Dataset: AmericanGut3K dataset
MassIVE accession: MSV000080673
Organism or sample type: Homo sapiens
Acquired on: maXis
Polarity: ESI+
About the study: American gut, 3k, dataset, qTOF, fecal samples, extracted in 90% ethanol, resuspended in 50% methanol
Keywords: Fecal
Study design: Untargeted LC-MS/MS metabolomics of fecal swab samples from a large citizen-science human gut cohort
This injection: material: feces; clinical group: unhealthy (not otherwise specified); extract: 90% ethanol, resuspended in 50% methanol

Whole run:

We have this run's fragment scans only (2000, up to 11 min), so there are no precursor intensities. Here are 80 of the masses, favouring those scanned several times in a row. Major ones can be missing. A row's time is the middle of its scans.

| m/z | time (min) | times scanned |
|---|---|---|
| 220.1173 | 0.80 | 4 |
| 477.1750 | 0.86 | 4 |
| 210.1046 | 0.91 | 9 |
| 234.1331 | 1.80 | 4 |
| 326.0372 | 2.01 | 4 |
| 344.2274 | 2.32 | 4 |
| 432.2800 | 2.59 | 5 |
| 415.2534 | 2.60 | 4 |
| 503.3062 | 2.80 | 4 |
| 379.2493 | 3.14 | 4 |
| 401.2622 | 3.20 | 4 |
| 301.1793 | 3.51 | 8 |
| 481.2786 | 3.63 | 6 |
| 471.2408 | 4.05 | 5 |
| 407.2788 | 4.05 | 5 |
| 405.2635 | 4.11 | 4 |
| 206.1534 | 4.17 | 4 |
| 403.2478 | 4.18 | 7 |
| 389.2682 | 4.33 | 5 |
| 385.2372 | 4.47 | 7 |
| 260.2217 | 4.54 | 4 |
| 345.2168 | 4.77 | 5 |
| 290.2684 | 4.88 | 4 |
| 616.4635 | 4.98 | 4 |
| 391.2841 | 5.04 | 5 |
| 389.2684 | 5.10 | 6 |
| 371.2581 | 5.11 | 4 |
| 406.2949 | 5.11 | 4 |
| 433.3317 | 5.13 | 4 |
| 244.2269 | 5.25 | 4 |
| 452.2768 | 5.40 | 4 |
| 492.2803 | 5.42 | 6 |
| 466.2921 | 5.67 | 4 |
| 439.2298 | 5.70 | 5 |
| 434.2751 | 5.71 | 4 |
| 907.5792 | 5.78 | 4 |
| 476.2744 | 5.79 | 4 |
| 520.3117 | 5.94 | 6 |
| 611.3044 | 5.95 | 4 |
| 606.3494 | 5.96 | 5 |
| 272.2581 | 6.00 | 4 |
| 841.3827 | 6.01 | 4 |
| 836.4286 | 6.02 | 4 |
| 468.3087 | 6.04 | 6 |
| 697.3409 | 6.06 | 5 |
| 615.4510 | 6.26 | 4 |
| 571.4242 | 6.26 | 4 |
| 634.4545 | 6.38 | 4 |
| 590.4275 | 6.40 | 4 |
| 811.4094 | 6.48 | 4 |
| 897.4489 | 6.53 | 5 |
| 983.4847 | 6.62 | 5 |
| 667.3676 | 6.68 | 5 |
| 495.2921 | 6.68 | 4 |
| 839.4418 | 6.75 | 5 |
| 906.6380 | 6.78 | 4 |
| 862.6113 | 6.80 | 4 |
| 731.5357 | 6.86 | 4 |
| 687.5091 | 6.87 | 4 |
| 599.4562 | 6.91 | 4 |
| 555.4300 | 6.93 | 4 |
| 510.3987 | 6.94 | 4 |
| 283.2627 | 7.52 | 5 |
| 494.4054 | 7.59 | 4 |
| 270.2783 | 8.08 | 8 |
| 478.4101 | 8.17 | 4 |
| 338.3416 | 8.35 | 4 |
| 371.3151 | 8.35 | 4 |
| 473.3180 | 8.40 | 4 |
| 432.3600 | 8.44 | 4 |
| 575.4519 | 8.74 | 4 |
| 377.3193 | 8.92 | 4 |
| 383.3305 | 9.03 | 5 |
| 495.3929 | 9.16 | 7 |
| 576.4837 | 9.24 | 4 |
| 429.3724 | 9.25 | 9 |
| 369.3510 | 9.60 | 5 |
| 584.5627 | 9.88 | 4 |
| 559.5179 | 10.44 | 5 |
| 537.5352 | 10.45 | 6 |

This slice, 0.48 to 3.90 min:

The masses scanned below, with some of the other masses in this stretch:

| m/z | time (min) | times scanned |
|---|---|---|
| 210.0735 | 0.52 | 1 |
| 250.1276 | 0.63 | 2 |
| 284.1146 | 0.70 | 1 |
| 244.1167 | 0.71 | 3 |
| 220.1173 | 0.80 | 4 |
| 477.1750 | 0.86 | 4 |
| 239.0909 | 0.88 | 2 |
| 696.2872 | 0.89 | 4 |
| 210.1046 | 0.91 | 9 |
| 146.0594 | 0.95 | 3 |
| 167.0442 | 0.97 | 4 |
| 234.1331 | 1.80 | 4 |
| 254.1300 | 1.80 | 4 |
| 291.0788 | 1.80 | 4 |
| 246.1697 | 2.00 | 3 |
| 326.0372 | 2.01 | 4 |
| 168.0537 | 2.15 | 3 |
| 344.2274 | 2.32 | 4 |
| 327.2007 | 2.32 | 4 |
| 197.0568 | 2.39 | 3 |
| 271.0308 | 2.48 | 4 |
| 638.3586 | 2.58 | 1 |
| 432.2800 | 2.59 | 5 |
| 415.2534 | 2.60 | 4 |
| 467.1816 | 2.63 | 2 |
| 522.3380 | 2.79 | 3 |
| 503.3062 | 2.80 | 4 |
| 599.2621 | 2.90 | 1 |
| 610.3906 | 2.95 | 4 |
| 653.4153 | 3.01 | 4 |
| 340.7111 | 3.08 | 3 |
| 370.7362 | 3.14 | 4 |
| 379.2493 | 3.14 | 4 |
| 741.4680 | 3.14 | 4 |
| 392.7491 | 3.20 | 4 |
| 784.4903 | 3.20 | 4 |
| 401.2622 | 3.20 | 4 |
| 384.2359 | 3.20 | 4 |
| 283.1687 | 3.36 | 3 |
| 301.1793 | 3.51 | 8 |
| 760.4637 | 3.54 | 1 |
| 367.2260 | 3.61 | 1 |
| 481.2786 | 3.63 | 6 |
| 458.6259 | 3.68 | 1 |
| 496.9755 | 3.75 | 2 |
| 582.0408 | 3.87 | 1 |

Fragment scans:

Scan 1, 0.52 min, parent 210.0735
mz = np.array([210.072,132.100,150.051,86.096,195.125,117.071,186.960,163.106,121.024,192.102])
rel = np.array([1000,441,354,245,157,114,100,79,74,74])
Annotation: Neutral losses: C2H4O2 to 150.051. By mass alone: 163.106 C6H15N2O3+, 86.096 C5H12N+. Commonly read as 86.096 (leucine or isoleucine immonium), though other structures fit. Formula: undetermined. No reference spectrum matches.

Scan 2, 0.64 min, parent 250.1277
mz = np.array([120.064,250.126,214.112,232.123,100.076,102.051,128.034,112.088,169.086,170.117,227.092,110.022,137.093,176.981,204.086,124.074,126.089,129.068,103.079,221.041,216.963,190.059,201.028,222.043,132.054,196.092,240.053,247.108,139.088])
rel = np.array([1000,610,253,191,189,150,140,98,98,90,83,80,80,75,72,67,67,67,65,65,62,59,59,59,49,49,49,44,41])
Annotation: Ion formula probably C10H20NO6+. Confidence 0.54.
Structure candidates for C10H19NO6 [M+H]+, most likely first:
- 0.19 Conagenin, CC(O)C(C)C(O)C(=O)NC(C)(CO)C(=O)O
- 0.81 none of these
Peaks:
- 250.126 precursor
- 204.086 C8H14NO5+ (C2H6O lost)
- 170.117 C9H16NO2+ (CH4O4 lost)
- 120.064 C4H10NO3+
- 100.076 C5H10NO+

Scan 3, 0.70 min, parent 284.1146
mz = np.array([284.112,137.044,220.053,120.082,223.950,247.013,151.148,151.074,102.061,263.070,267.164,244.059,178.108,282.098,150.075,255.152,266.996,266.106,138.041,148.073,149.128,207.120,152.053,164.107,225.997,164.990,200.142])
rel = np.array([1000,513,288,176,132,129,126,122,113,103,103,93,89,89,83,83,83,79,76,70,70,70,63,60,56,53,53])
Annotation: By mass alone: 151.148 C11H19+. Formula: undetermined. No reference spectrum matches.

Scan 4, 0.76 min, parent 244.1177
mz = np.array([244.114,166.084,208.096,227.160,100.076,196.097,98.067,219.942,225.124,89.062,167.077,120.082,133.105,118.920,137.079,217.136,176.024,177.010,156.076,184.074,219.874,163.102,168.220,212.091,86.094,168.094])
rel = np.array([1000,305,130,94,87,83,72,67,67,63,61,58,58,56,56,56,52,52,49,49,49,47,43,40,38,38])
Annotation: Neutral losses: CH4O to 212.091, 2 H2O to 208.096. By mass alone: 100.076 C5H10NO+. Formula: undetermined. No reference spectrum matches.

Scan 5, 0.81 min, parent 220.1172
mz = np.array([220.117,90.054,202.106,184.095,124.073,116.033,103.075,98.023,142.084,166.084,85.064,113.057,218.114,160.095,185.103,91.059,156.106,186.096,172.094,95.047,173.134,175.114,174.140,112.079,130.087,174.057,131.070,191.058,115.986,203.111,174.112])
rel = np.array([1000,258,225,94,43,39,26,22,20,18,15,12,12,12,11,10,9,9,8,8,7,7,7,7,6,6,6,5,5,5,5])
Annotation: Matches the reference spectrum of pantothenic acid. Formula C9H17NO5, ion [M+H]+, structure O=C(O)CCNC(=O)C(O)C(C)(C)CO.
Peaks:
- 220.117 precursor
- 202.106 C9H16NO4+ (H2O lost)
- 184.095 C9H14NO3+ (2 H2O lost)
- 174.112 C8H16NO3+ (CH2O2 lost)
- 160.095 C7H14NO3+ (*CNC(=O)C(O)C(C)(C)CO)
- 131.070 C6H11O3+ (*C(=O)C(O)C(C)(C)CO)
- 116.033 C4H6NO3+ (*C(=O)NCCC(=O)O)
- 103.075 C5H11O2+ (*C(O)C(C)(C)CO)
- 98.023 C4H4NO2+
- 90.054 C3H8NO2+
- 85.064 C5H9O+

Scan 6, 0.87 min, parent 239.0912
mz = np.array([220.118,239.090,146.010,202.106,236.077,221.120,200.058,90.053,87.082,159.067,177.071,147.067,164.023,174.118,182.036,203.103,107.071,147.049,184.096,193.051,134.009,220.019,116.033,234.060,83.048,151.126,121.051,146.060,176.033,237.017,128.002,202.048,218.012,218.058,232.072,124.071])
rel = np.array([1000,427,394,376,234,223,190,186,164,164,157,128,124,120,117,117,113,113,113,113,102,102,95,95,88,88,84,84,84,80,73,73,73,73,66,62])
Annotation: Ion formula probably C12H15O5+. This ion alone may not settle the call. Some main peaks are unassigned, so the spectrum may be mixed.

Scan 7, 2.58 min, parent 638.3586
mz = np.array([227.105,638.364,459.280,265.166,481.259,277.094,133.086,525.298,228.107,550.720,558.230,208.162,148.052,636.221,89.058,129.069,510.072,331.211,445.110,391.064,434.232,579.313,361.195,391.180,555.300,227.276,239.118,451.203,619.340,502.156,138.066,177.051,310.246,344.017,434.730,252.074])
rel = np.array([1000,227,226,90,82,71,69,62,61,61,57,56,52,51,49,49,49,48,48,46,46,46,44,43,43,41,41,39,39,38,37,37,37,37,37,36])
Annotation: Composition C26H56NO16+; not identified further. A better scan would help confirm this. Confidence 0.95.
Peaks:
- 555.300 C25H47O13+
- 459.280 C23H41NO8+•
- 391.180 C14H31O12+
- 331.211 C17H31O6+
- 227.105 C15H15O2+
- 133.086 C6H13O3+
- 129.069 C10H9+

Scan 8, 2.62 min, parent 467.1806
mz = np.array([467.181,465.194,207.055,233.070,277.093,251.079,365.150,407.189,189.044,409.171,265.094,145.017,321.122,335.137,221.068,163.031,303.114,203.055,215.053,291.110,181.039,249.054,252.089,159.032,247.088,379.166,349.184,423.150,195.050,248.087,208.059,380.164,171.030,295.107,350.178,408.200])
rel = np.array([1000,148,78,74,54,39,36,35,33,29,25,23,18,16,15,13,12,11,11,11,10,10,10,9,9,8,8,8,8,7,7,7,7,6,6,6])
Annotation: Neutral losses: C5H8O4 to 335.137, C6H10O4 to 321.122. Formula: undetermined. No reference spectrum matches.

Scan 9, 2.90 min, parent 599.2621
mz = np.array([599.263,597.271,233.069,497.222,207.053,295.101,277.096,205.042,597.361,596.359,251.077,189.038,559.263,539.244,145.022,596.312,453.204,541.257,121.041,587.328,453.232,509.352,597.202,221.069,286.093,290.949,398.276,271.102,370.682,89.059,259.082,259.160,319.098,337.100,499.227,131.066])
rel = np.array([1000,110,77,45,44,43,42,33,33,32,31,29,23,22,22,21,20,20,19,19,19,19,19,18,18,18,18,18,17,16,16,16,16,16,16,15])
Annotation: Neutral losses: C6H10O4 to 453.204. By mass alone: 89.059 C4H9O2+. Formula: undetermined. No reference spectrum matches.

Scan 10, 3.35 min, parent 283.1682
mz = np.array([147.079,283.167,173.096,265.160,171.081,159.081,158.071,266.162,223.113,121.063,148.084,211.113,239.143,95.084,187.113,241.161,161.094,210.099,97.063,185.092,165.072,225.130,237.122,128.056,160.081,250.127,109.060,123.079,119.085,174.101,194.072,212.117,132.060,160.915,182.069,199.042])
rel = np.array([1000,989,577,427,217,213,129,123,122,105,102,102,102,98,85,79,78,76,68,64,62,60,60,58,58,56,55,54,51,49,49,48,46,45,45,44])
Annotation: Composition C19H23O2+; not identified further. Confidence 1.00.
Structure candidates for C19H22O2 [M+H]+, most likely first:
- 0.14 CC12C=CC(=O)C=C1CCC1C2=CCC2(C)C(=O)CCC12
- 0.10 COc1ccc2c(c1)CCC1C3CC(=O)C(C)=C3CCC21
- 0.07 COc1ccc2c(c1)C1CC3C4=C(CCC4O)CC3C1C2
- 0.05 COc1ccc2c(c1)CCC1C2CCC2C(=O)C=C(C)C21
- 0.64 none of these
Peaks:
- 283.167 precursor
- 173.096 C12H13O+
- 158.071 C11H10O+•
- 147.079 C10H11O+
- 123.079 C8H11O+
- 119.085 C9H11+
- 95.084 C7H11+

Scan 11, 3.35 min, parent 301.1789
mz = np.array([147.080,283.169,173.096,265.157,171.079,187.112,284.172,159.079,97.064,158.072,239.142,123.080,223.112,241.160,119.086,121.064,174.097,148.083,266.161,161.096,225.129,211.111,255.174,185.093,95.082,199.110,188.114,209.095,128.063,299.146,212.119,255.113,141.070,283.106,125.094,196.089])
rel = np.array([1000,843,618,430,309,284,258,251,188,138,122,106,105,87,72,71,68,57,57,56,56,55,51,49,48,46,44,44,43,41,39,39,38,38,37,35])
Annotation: Likely formula C19H24O3 ([M+H]+, ion C19H25O3+). Confidence 0.97.
Structure candidates for C19H24O3 [M+H]+, most likely first:
- 0.16 CC12C=CC(=O)C=C1CCC1C2C(O)CC2(C)C(=O)CCC12
- 0.04 17beta-Hydroxy-3-methoxyestra-1,3,5(10)-trien-16-one, COc1ccc2c(c1)CCC1C2CCC2(C)C(O)C(=O)CC12
- 0.03 COc1ccc2c(c1)CCC1C2CCC2(C)OC(=O)CCC12
- 0.77 none of these
Peaks:
- 265.157 C19H21O+ (2 H2O lost)
- 255.174 C18H23O+ (CH2O2 lost)
- 239.142 C17H19O+ (C2H6O2 lost)
- 211.111 C15H15O+ (C4H10O2 lost)
- 199.110 C14H15O+
- 173.096 C12H13O+
- 171.079 C12H11O+
- 159.079 C11H11O+
- 158.072 C11H10O+•
- 147.080 C10H11O+
- 123.080 C8H11O+
- 121.064 C8H9O+
- 97.064 C6H9O+

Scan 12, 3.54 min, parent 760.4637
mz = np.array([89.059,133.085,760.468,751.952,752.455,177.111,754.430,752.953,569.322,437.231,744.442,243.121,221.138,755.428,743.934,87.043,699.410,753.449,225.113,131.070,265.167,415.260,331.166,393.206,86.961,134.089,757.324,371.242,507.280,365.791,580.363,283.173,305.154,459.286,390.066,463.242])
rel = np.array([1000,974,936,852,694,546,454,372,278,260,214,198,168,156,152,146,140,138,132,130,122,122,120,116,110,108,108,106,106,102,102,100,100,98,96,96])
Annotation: By mass alone: 89.059 C4H9O2+, 87.043 C4H7O2+. Commonly read as 89.059 (polyethylene glycol unit), though other structures fit. Formula: undetermined. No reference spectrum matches.

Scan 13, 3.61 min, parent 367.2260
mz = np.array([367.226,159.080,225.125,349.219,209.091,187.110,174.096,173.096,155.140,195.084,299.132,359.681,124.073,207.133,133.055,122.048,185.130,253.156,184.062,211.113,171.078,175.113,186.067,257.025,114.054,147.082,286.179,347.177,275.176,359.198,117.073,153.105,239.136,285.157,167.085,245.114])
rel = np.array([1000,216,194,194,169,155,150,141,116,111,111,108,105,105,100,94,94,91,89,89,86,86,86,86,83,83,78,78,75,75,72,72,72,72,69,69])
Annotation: Composition C24H31O3+; not identified further.

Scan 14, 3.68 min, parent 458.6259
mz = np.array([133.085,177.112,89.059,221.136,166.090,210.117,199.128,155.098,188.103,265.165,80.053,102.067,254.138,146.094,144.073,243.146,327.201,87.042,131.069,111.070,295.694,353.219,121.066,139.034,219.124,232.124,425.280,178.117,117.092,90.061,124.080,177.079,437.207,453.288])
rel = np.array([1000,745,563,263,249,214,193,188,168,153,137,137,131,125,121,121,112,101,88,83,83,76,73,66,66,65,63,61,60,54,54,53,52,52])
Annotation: By mass alone: 133.085 C6H13O3+, 89.059 C4H9O2+. Commonly read as 133.085 (polyethylene glycol unit), 89.059 (polyethylene glycol unit), though other structures fit. Formula: undetermined. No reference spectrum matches.

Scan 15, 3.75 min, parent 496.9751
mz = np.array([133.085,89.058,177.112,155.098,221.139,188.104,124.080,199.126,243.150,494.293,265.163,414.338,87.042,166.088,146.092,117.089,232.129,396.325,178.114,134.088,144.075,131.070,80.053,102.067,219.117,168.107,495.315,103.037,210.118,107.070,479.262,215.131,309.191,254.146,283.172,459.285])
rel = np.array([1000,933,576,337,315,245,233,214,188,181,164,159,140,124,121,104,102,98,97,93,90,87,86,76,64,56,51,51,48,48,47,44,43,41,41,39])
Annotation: By mass alone: 144.075 C5H10N3O2+, 131.070 C6H11O3+, 89.058 C4H9O2+. Commonly read as 89.058 (polyethylene glycol unit), though other structures fit. Formula: undetermined. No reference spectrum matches.

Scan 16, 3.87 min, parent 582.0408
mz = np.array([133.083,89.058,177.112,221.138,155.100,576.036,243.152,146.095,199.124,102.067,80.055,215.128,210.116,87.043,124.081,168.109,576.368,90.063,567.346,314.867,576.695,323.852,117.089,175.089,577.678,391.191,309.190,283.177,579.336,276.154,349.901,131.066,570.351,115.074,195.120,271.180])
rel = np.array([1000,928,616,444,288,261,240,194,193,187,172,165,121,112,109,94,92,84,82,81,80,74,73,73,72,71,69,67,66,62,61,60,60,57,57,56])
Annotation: By mass alone: 146.095 C10H12N+, 89.058 C4H9O2+, 87.043 C4H7O2+. Commonly read as 89.058 (polyethylene glycol unit), though other structures fit. Formula: undetermined. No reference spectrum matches.

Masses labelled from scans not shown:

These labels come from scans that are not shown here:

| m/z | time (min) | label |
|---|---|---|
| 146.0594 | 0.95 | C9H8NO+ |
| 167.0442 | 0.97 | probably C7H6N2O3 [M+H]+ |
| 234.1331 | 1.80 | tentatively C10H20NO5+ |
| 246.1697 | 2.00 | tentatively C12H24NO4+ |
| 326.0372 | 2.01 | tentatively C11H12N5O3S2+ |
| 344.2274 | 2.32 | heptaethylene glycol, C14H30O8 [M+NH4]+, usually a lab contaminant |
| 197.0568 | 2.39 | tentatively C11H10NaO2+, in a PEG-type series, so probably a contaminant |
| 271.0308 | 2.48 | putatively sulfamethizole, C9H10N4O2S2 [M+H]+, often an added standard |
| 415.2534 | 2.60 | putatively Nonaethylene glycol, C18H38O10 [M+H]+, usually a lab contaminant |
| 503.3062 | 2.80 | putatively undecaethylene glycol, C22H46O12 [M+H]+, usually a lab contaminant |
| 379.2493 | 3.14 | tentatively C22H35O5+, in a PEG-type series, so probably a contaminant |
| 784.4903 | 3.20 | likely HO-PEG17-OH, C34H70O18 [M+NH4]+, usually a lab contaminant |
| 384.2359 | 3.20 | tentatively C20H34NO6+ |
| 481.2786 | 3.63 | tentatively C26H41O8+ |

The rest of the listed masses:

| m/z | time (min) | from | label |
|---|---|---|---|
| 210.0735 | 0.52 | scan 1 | unknown |
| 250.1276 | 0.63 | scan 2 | tentatively C10H20NO6+ |
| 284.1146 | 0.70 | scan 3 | unknown |
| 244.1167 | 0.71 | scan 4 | unknown |
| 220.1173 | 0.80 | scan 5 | putatively pantothenic acid, C9H17NO5 [M+H]+ |
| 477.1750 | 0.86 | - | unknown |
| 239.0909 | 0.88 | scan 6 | tentatively C12H15O5+ (the spectrum may be mixed) |
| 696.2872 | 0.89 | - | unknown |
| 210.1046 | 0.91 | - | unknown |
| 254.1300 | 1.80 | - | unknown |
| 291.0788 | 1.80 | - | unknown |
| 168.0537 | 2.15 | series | probably an ethoxylated polymer, in a series 44.026 Da apart in neutral mass |
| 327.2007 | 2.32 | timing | probably [M+H]+ of the molecule that gives 344.2274 (heptaethylene glycol), usually a lab contaminant |
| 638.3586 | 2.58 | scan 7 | probably C26H56NO16+ |
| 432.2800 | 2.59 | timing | probably [M+NH4]+ of the molecule that gives 415.2534 (putatively Nonaethylene glycol), usually a lab contaminant |
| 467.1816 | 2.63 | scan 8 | unknown |
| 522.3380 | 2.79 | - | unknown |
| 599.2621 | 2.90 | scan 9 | unknown |
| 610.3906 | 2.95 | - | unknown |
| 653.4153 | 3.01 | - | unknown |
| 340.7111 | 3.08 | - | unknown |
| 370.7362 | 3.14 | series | probably an ethoxylated polymer, in a series 44.026 Da apart in neutral mass |
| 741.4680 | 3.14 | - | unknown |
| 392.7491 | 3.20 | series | probably an ethoxylated polymer, in a series 44.026 Da apart in neutral mass |
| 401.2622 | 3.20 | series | probably an ethoxylated polymer, in a series 44.026 Da apart in neutral mass |
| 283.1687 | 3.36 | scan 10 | C19H23O2+ |
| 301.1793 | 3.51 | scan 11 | probably C19H24O3 [M+H]+ |
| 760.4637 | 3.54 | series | probably an ethoxylated polymer, in a series 44.026 Da apart in neutral mass |
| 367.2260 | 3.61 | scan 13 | probably C24H31O3+ |
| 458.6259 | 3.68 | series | probably an ethoxylated polymer, in a series 44.026 Da apart in neutral mass |
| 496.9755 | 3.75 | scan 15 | unknown |
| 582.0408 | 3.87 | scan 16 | unknown |

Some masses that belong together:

- At 2.32 min, 2 masses probably come from one molecule, heptaethylene glycol (C14H30O8), usually a lab contaminant: 344.2274 [M+NH4]+ and 327.2007 [M+H]+.
- At 2.60 min, 2 masses probably come from one molecule, putatively Nonaethylene glycol (C18H38O10), usually a lab contaminant: 415.2534 [M+H]+ and 432.2800 [M+NH4]+.